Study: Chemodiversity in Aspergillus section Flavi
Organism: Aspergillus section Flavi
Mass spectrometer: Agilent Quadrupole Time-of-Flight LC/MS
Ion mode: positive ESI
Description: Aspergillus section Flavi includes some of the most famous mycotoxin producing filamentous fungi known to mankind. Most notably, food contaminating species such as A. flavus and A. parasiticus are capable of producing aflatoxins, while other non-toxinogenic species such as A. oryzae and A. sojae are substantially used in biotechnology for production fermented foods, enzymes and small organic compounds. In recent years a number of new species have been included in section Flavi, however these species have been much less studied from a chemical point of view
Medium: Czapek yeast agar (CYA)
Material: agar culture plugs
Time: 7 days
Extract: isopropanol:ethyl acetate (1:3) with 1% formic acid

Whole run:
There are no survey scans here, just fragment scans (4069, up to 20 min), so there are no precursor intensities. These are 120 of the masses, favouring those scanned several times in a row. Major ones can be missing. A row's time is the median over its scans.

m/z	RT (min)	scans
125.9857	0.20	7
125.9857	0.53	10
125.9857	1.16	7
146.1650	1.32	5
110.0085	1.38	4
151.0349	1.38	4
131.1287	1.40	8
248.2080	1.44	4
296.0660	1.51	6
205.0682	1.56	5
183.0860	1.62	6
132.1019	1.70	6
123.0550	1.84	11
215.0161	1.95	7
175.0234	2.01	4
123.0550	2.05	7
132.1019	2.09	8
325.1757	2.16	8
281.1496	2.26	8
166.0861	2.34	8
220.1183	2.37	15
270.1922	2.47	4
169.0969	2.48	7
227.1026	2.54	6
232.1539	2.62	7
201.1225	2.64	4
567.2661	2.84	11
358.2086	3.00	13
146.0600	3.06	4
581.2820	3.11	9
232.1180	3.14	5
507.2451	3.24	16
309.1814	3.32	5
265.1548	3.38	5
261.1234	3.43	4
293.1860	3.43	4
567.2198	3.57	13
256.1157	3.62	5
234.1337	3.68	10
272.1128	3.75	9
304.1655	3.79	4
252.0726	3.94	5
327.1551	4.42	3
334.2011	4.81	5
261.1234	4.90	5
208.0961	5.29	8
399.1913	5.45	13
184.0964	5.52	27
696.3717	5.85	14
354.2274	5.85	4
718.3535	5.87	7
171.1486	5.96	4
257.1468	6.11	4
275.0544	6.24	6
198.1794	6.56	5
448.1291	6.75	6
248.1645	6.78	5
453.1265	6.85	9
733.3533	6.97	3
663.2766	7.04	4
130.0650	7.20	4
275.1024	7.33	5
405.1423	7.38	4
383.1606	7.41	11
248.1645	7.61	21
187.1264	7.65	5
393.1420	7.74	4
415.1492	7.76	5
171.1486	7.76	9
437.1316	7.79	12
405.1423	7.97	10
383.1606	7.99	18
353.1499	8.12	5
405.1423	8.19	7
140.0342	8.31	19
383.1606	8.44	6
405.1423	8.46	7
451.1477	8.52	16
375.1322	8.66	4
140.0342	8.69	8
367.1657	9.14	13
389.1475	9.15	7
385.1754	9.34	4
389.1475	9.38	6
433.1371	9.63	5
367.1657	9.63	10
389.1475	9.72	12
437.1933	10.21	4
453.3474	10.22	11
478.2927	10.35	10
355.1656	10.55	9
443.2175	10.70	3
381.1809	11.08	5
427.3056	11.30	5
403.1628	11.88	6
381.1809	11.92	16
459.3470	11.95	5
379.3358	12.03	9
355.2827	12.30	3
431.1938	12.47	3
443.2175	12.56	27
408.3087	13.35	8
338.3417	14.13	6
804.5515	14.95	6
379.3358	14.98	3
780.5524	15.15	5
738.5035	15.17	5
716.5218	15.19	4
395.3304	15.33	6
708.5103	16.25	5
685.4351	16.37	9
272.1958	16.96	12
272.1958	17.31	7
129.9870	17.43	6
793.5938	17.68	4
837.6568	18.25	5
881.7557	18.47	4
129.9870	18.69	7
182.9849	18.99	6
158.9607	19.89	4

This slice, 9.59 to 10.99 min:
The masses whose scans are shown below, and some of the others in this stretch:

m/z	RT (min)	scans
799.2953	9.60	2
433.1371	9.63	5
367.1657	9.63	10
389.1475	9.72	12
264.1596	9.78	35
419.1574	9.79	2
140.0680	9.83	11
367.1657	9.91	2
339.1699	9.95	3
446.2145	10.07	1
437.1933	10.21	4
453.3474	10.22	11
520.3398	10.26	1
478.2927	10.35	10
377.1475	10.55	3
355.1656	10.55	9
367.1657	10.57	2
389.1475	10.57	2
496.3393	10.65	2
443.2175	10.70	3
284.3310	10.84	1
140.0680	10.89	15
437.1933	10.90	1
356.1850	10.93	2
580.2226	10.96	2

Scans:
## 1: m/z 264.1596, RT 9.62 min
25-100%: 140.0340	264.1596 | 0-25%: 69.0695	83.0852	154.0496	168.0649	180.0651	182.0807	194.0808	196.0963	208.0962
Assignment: Composition C15H22NO3+; not identified further. (p = 0.98).
Peaks: m/z 140.0340 C6H6NO3+ | m/z 154.0496 C7H8NO3+ | m/z 168.0649 C8H10NO3+ (loss of C7H12) | m/z 180.0651 C9H10NO3+ (loss of C6H12) | m/z 182.0807 C9H12NO3+ (loss of C6H10) | m/z 208.0962 C11H14NO3+ (loss of C4H8) | m/z 264.1596 precursor

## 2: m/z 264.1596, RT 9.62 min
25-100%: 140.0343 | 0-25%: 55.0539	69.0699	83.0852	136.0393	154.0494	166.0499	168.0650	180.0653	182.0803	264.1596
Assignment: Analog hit: 2-hydroxy-6,6a,8,10-tetramethyl-6,7,8,9,10,10a-hexahydroisochromeno[4,3-c]pyridin-1-one | CC1CC(C)C2c3c(ccn(O)c3=O)OC(C)C2(C)C1 | [M+H]+ | delta -14.0157 | -CH2. 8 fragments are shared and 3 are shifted. Ion C15H22NO3+, neutral C15H21NO3. Most simply one CH2 fewer (demethylated form or lower homolog), position undetermined. The formula is firmer than the structure.
Peaks: m/z 136.0393 C7H6NO2+ | m/z 140.0343 C6H6NO3+ | m/z 154.0494 C7H8NO3+ | m/z 166.0499 C8H8NO3+ (loss of C7H14) | m/z 168.0650 C8H10NO3+ (loss of C7H12) | m/z 180.0653 C9H10NO3+ (loss of C6H12) | m/z 182.0803 C9H12NO3+ (loss of C6H10) | m/z 264.1596 precursor

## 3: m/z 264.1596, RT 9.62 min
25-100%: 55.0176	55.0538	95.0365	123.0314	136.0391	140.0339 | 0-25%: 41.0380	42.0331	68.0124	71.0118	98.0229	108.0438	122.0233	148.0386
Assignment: Composition C15H22NO3+; not identified further. (p = 0.97).
Peaks: m/z 41.0380 C3H5+ | m/z 42.0331 C2H4N+ | m/z 55.0176 C3H3O+ | m/z 55.0538 C4H7+ | m/z 68.0124 C3H2NO+ | m/z 71.0118 C3H3O2+ | m/z 95.0365 C5H5NO+• | m/z 98.0229 C4H4NO2+ | m/z 108.0438 C6H6NO+ | m/z 122.0233 C6H4NO2+ | m/z 123.0314 C6H5NO2+• | m/z 136.0391 C7H6NO2+ | m/z 140.0339 C6H6NO3+ | m/z 148.0386 C8H6NO2+

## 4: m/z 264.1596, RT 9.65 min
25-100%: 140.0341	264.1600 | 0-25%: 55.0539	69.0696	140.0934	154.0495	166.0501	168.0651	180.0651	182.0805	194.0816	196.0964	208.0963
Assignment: Composition C15H22NO3+; not identified further. (p = 0.98).
Peaks: m/z 140.0341 C6H6NO3+ | m/z 154.0495 C7H8NO3+ | m/z 168.0651 C8H10NO3+ (loss of C7H12) | m/z 180.0651 C9H10NO3+ (loss of C6H12) | m/z 182.0805 C9H12NO3+ (loss of C6H10) | m/z 208.0963 C11H14NO3+ (loss of C4H8) | m/z 264.1600 precursor

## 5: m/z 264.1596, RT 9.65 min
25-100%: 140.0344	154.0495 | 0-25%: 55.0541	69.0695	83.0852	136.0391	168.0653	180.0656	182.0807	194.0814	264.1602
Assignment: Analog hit: 2-hydroxy-6,6a,8,10-tetramethyl-6,7,8,9,10,10a-hexahydroisochromeno[4,3-c]pyridin-1-one | CC1CC(C)C2c3c(ccn(O)c3=O)OC(C)C2(C)C1 | [M+H]+ | delta -14.0157 | -CH2. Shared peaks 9, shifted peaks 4. So [M+H]+ of C15H21NO3. Suggests one CH2 fewer (demethylated form or lower homolog). The formula is firmer than the structure.
Peaks: m/z 136.0391 C7H6NO2+ | m/z 140.0344 C6H6NO3+ | m/z 154.0495 C7H8NO3+ | m/z 168.0653 C8H10NO3+ (loss of C7H12) | m/z 180.0656 C9H10NO3+ (loss of C6H12) | m/z 182.0807 C9H12NO3+ (loss of C6H10) | m/z 194.0814 C10H12NO3+ (loss of C5H10) | m/z 264.1602 precursor

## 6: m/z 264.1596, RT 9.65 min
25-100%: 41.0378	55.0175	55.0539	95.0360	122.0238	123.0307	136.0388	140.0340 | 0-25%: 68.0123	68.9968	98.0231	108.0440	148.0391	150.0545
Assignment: Composition C15H22NO3+; not identified further. (p = 0.97).
Peaks: m/z 41.0378 C3H5+ | m/z 55.0175 C3H3O+ | m/z 55.0539 C4H7+ | m/z 68.0123 C3H2NO+ | m/z 68.9968 C3HO2+ | m/z 95.0360 C5H5NO+• | m/z 98.0231 C4H4NO2+ | m/z 108.0440 C6H6NO+ | m/z 122.0238 C6H4NO2+ | m/z 123.0307 C6H5NO2+• | m/z 136.0388 C7H6NO2+ | m/z 140.0340 C6H6NO3+ | m/z 148.0391 C8H6NO2+ | m/z 150.0545 C8H8NO2+

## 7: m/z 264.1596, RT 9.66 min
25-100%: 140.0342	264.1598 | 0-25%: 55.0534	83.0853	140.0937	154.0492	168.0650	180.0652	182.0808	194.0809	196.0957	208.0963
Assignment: Composition C15H22NO3+; not identified further. (p = 0.98).
Peaks: m/z 140.0342 C6H6NO3+ | m/z 154.0492 C7H8NO3+ | m/z 168.0650 C8H10NO3+ (loss of C7H12) | m/z 180.0652 C9H10NO3+ (loss of C6H12) | m/z 182.0808 C9H12NO3+ (loss of C6H10) | m/z 264.1598 precursor

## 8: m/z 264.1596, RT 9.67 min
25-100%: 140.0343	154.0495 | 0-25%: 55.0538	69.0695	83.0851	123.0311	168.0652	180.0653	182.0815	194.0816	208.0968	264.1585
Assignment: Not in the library, but it fragments like 2-hydroxy-6,6a,8,10-tetramethyl-6,7,8,9,10,10a-hexahydroisochromeno[4,3-c]pyridin-1-one (CC1CC(C)C2c3c(ccn(O)c3=O)OC(C)C2(C)C1) offset by -14.0157 = -CH2. (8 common, 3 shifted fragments) Ion C15H22NO3+, neutral C15H21NO3. Suggests one CH2 fewer (demethylated form or lower homolog). The scaffold is a hypothesis.
Peaks: m/z 140.0343 C6H6NO3+ | m/z 154.0495 C7H8NO3+ | m/z 168.0652 C8H10NO3+ (loss of C7H12) | m/z 180.0653 C9H10NO3+ (loss of C6H12) | m/z 182.0815 C9H12NO3+ (loss of C6H10) | m/z 208.0968 C11H14NO3+ (loss of C4H8) | m/z 264.1585 precursor

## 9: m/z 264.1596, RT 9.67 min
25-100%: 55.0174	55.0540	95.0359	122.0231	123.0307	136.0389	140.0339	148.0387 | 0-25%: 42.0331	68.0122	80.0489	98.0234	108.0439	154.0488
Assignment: Composition C15H22NO3+; not identified further. (p = 0.97).
Peaks: m/z 42.0331 C2H4N+ | m/z 55.0174 C3H3O+ | m/z 55.0540 C4H7+ | m/z 68.0122 C3H2NO+ | m/z 80.0489 C5H6N+ | m/z 95.0359 C5H5NO+• | m/z 98.0234 C4H4NO2+ | m/z 108.0439 C6H6NO+ | m/z 122.0231 C6H4NO2+ | m/z 123.0307 C6H5NO2+• | m/z 136.0389 C7H6NO2+ | m/z 140.0339 C6H6NO3+ | m/z 148.0387 C8H6NO2+ | m/z 154.0488 C7H8NO3+

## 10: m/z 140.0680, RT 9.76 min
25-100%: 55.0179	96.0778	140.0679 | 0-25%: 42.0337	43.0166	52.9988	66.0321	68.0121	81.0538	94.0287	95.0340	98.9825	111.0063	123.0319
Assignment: Ion formula probably C5H11NNaO2+. A better scan would help confirm this. (p = 0.69).
Peaks: m/z 42.0337 C2H4N+ (loss of C3H7NaO2) | m/z 52.9988 CH2NaO+ (loss of C4H9NO) | m/z 55.0179 C3H3O+ | m/z 96.0778 C4H11NNa+ (loss of CO2) | m/z 140.0679 precursor
Possible structures for C5H11NO2 [M+Na]+ (probability): VALINE, CC(C)C(N)C(=O)O: 20% | Isovaline, CCC(C)(N)C(=O)O: 7% | CNC(C)(C)C(=O)O: 5% | none of these: 68%

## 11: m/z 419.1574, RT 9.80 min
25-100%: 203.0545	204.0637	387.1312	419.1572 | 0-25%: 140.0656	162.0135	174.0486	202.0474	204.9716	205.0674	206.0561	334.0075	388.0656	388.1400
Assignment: C22H24N2NaO5+; most likely C22H24N2O5 as [M+Na]+. No structure assigned. (p = 0.96).
Peaks: m/z 202.0474 C9H9NNaO3+ | m/z 203.0545 C9H10NNaO3+• | m/z 206.0561 C12H9NNaO+ | m/z 387.1312 C21H20N2NaO4+ (loss of CH4O) | m/z 419.1572 precursor

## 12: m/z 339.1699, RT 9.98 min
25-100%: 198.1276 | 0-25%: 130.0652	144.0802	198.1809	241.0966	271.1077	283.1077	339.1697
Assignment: [M+H]+ of C20H22N2O3, probably CC(=O)C1=C(O)C(Cc2c[nH]c3cccc(CC=C(C)C)c23)N=C1O. (p = 0.71). Class: Indoles and derivatives.
Peaks: m/z 130.0652 C9H8N+ indolylmethyl (quinolinium) | m/z 198.1276 C14H16N+ (*Cc1c[nH]c2cccc(CC=C(C)C)c12) | m/z 271.1077 C15H15N2O3+ (*c1cccc2[nH]cc(CC3N=C(O)C(C(C)=O)=C3O)c12) | m/z 283.1077 C16H15N2O3+ (*Cc1cccc2[nH]cc(CC3N=C(O)C(C(C)=O)=C3O)c12) | m/z 339.1697 precursor
Possible structures for C20H22N2O3 [M+H]+ (probability): CC(=O)C1=C(O)C(Cc2c[nH]c3cccc(CC=C(C)C)c23)N=C1O: 71% | none of these: 29%

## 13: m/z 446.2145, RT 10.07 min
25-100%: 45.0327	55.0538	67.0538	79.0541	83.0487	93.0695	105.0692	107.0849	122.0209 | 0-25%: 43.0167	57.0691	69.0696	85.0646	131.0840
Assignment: Small ions: 107.0849 C8H11+, 105.0692 C8H9+, 93.0695 C7H9+, 85.0646 C5H9O+, 83.0487 C5H7O+, 79.0541 C6H7+, 69.0696 C5H9+, 67.0538 C5H7+, 57.0691 C4H9+, 55.0538 C4H7+, 45.0327 C2H5O+. Ranked ion formulas (unconfirmed): C22H33NNaO7+, score 0.16. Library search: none.

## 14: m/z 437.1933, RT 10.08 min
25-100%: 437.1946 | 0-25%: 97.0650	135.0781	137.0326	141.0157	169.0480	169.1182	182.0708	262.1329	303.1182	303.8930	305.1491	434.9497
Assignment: Ion formula probably C24H30NaO6+. A better scan would help confirm this. (p = 0.69).
Peaks: m/z 97.0650 C6H9O+ | m/z 135.0781 C7H12NaO+ | m/z 141.0157 C4H6NaO4+ | m/z 169.0480 C8H9O4+ | m/z 262.1329 C17H19NaO+• | m/z 303.1182 C15H20NaO5+ | m/z 305.1491 C19H22NaO2+ | m/z 437.1946 precursor
Possible structures for C24H30O6 [M+Na]+ (probability): Eplerenone, COC(=O)C1CC2=CC(=O)CCC2(C)C23OC2CC2(C)C(CCC24CCC(=O)O4)C13: 14% | none of these: 86%

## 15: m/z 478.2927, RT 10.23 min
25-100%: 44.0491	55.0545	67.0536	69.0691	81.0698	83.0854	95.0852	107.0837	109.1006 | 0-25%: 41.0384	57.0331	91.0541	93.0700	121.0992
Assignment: C23H45NO7P+; most likely C23H44NO7P as [M+H]+. No structure assigned. (p = 0.87). Class: Glycerophospholipids.
Peaks: m/z 41.0384 C3H5+ | m/z 44.0491 C2H6N+ | m/z 55.0545 C4H7+ | m/z 57.0331 C3H5O+ | m/z 67.0536 C5H7+ | m/z 69.0691 C5H9+ | m/z 81.0698 C6H9+ | m/z 83.0854 C6H11+ | m/z 91.0541 C7H7+ | m/z 93.0700 C7H9+ | m/z 95.0852 C7H11+ | m/z 109.1006 C8H13+

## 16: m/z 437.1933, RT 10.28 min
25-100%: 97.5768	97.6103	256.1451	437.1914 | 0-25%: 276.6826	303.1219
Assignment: Ion formula probably C24H30NaO6+. A better scan would help confirm this.

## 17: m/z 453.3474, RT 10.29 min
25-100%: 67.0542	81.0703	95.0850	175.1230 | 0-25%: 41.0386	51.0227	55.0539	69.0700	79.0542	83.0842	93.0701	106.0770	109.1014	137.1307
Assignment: Ion formula probably C29H45N2O2+. A better scan would help confirm this. (p = 0.80).
Peaks: m/z 41.0386 C3H5+ | m/z 51.0227 C4H3+ | m/z 55.0539 C4H7+ | m/z 67.0542 C5H7+ | m/z 69.0700 C5H9+ | m/z 79.0542 C6H7+ | m/z 81.0703 C6H9+ | m/z 93.0701 C7H9+ | m/z 95.0850 C7H11+ | m/z 109.1014 C8H13+ | m/z 175.1230 C11H15N2+

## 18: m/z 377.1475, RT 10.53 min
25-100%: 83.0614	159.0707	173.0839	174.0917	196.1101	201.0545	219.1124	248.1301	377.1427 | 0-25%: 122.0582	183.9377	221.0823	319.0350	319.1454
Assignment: Ion formula probably C20H22N2NaO4+. This ion alone may not settle the call. (p = 0.70).
Peaks: m/z 122.0582 C5H9NNaO+ | m/z 173.0839 C11H11NO+• | m/z 174.0917 C11H12NO+ | m/z 196.1101 C12H15NNa+ | m/z 201.0545 C12H9O3+ | m/z 219.1124 C12H15N2O2+ | m/z 221.0823 C15H11NO+• | m/z 248.1301 C17H16N2+• | m/z 377.1427 precursor

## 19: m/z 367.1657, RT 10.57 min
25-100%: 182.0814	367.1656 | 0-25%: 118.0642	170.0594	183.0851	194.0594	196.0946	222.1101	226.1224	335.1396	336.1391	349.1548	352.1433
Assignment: C21H23N2O4+; most likely C21H22N2O4 as [M+H]+. No structure assigned. (p = 0.91).
Peaks: m/z 182.0814 C9H12NO3+ | m/z 226.1224 C15H16NO+ | m/z 367.1656 precursor
Possible structures for C21H22N2O4 [M+H]+ (probability): Speradine a, CC(=O)C1=C(O)C2C3C4C(=O)N(C)c5cccc(c54)CC3C(C)(C)N2C1=O: 15% | none of these: 85%

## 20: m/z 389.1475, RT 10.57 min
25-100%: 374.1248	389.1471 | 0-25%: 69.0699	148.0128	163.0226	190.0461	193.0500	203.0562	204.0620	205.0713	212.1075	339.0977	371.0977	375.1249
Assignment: Elutes with scan 19, and together they fit one molecule, C21H22N2O4, as [M+H]+ there and [M+Na]+ here. That would make the ion C21H22N2NaO4+.

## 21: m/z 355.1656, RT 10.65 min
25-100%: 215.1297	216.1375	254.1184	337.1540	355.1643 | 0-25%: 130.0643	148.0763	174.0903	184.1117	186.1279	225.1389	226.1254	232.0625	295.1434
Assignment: Tentatively Asperorydine H, CNc1cccc2c1C(=O)C1C3C(O)=C(C(C)=O)C(=O)N3C(C)(C)C1C2 (C20H22N2O4, [M+H]+). (p = 0.64).
Peaks: m/z 130.0643 C9H8N+ | m/z 174.0903 C11H12NO+ | m/z 184.1117 C13H14N+ | m/z 186.1279 C13H16N+ | m/z 215.1297 C14H17NO+• | m/z 216.1375 C14H18NO+ | m/z 225.1389 C15H17N2+ | m/z 295.1434 C18H19N2O2+ (loss of C2H4O2) | m/z 337.1540 C20H21N2O3+ (loss of H2O) | m/z 355.1643 precursor
Possible structures for C20H22N2O4 [M+H]+ (probability): Asperorydine H, CNc1cccc2c1C(=O)C1C3C(O)=C(C(C)=O)C(=O)N3C(C)(C)C1C2: 64% | none of these: 36%

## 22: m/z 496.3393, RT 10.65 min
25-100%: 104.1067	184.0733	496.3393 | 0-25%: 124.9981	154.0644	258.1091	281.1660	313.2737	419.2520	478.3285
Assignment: Level 3: LPC 16:0 | C24H50NO7P | [M+H]+.
Peaks: m/z 104.1067 C5H14NO+ | m/z 154.0644 C11H8N+ | m/z 184.0733 C5H15NO4P+ | m/z 478.3285 C24H49NO6P+ (loss of H2O) | m/z 496.3393 precursor

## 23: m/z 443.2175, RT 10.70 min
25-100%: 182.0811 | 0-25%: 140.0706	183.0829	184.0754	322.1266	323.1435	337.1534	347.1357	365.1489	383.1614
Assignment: Composition C24H31N2O6+; not identified further. (p = 0.95).
Peaks: m/z 182.0811 C9H12NO3+ | m/z 184.0754 C12H10NO+ | m/z 365.1489 C21H21N2O4+

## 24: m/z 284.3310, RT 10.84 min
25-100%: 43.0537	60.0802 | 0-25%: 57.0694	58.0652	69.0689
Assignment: Composition C19H42N+; not identified further. (p = 1.00). Class: Organonitrogen compounds.
Peaks: m/z 43.0537 C3H7+ | m/z 57.0694 C4H9+ | m/z 58.0652 C3H8N+ | m/z 60.0802 C3H10N+ | m/z 69.0689 C5H9+

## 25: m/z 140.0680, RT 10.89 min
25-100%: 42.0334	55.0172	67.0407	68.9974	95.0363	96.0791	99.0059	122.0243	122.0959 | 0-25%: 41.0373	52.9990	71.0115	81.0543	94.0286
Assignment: Ion formula probably C5H11NNaO2+. A better scan would help confirm this.

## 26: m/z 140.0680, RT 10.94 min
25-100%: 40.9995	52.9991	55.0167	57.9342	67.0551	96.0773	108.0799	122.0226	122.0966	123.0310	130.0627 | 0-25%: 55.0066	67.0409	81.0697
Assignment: Composition C5H11NNaO2+; not identified further. A better scan would help confirm this.

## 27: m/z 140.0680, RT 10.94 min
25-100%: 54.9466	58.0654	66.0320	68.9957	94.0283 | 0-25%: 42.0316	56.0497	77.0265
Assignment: Ion formula probably C5H11NNaO2+. A better scan would help confirm this.

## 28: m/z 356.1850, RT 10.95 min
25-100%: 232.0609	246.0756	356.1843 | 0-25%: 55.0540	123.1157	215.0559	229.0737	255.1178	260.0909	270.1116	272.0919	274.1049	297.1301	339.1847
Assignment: Composition C21H26NO4+; not identified further.

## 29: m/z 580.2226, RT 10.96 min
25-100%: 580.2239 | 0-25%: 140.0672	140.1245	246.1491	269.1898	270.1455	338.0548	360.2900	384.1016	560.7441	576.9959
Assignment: Ranked ion formulas (unconfirmed): C22H39NNaO15+, score 0.13. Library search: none.

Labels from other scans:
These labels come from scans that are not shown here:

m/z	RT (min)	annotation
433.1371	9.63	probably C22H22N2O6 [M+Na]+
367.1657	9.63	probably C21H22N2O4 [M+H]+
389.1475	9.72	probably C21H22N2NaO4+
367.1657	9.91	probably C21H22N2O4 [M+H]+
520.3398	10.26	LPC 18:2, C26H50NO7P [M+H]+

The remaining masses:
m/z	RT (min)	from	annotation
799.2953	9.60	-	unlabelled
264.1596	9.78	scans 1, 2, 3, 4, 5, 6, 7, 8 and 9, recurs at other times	probably C15H21NO3 [M+H]+ (perhaps background, or a peak's tail)
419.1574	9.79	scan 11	probably C22H24N2O5 [M+Na]+
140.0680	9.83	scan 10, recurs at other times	tentatively C5H11NNaO2+ (perhaps background, or a peak's tail)
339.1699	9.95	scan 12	likely CC(=O)C1=C(O)C(Cc2c[nH]c3cccc(CC=C(C)C)c23)N=C1O, C20H22N2O3 [M+H]+
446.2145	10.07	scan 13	unlabelled
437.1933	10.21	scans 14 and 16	tentatively C24H30NaO6+
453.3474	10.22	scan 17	tentatively C29H45N2O2+
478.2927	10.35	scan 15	probably C23H44NO7P [M+H]+
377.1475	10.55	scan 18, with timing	probably [M+Na]+ of the molecule that gives 355.1656 (tentatively Asperorydine H)
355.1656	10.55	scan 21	tentatively Asperorydine H, C20H22N2O4 [M+H]+
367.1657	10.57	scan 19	probably C21H22N2O4 [M+H]+
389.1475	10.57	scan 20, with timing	probably [M+Na]+ of the molecule that gives 367.1657 (C21H22N2O4)
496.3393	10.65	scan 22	LPC 16:0, C24H50NO7P [M+H]+
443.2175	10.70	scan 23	C24H31N2O6+
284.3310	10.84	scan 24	C19H42N+
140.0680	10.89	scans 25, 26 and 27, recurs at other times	tentatively C5H11NNaO2+ (perhaps background, or a peak's tail)
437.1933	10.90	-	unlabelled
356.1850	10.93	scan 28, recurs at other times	probably C21H26NO4+ (perhaps background, or a peak's tail)
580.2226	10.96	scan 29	unlabelled

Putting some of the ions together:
- At 10.55 min, 2 masses probably come from one molecule, tentatively Asperorydine H (C20H22N2O4): 355.1656 [M+H]+ and 377.1475 [M+Na]+.
- At 10.57 min, 2 masses probably come from one molecule, C21H22N2O4: 367.1657 [M+H]+ and 389.1475 [M+Na]+.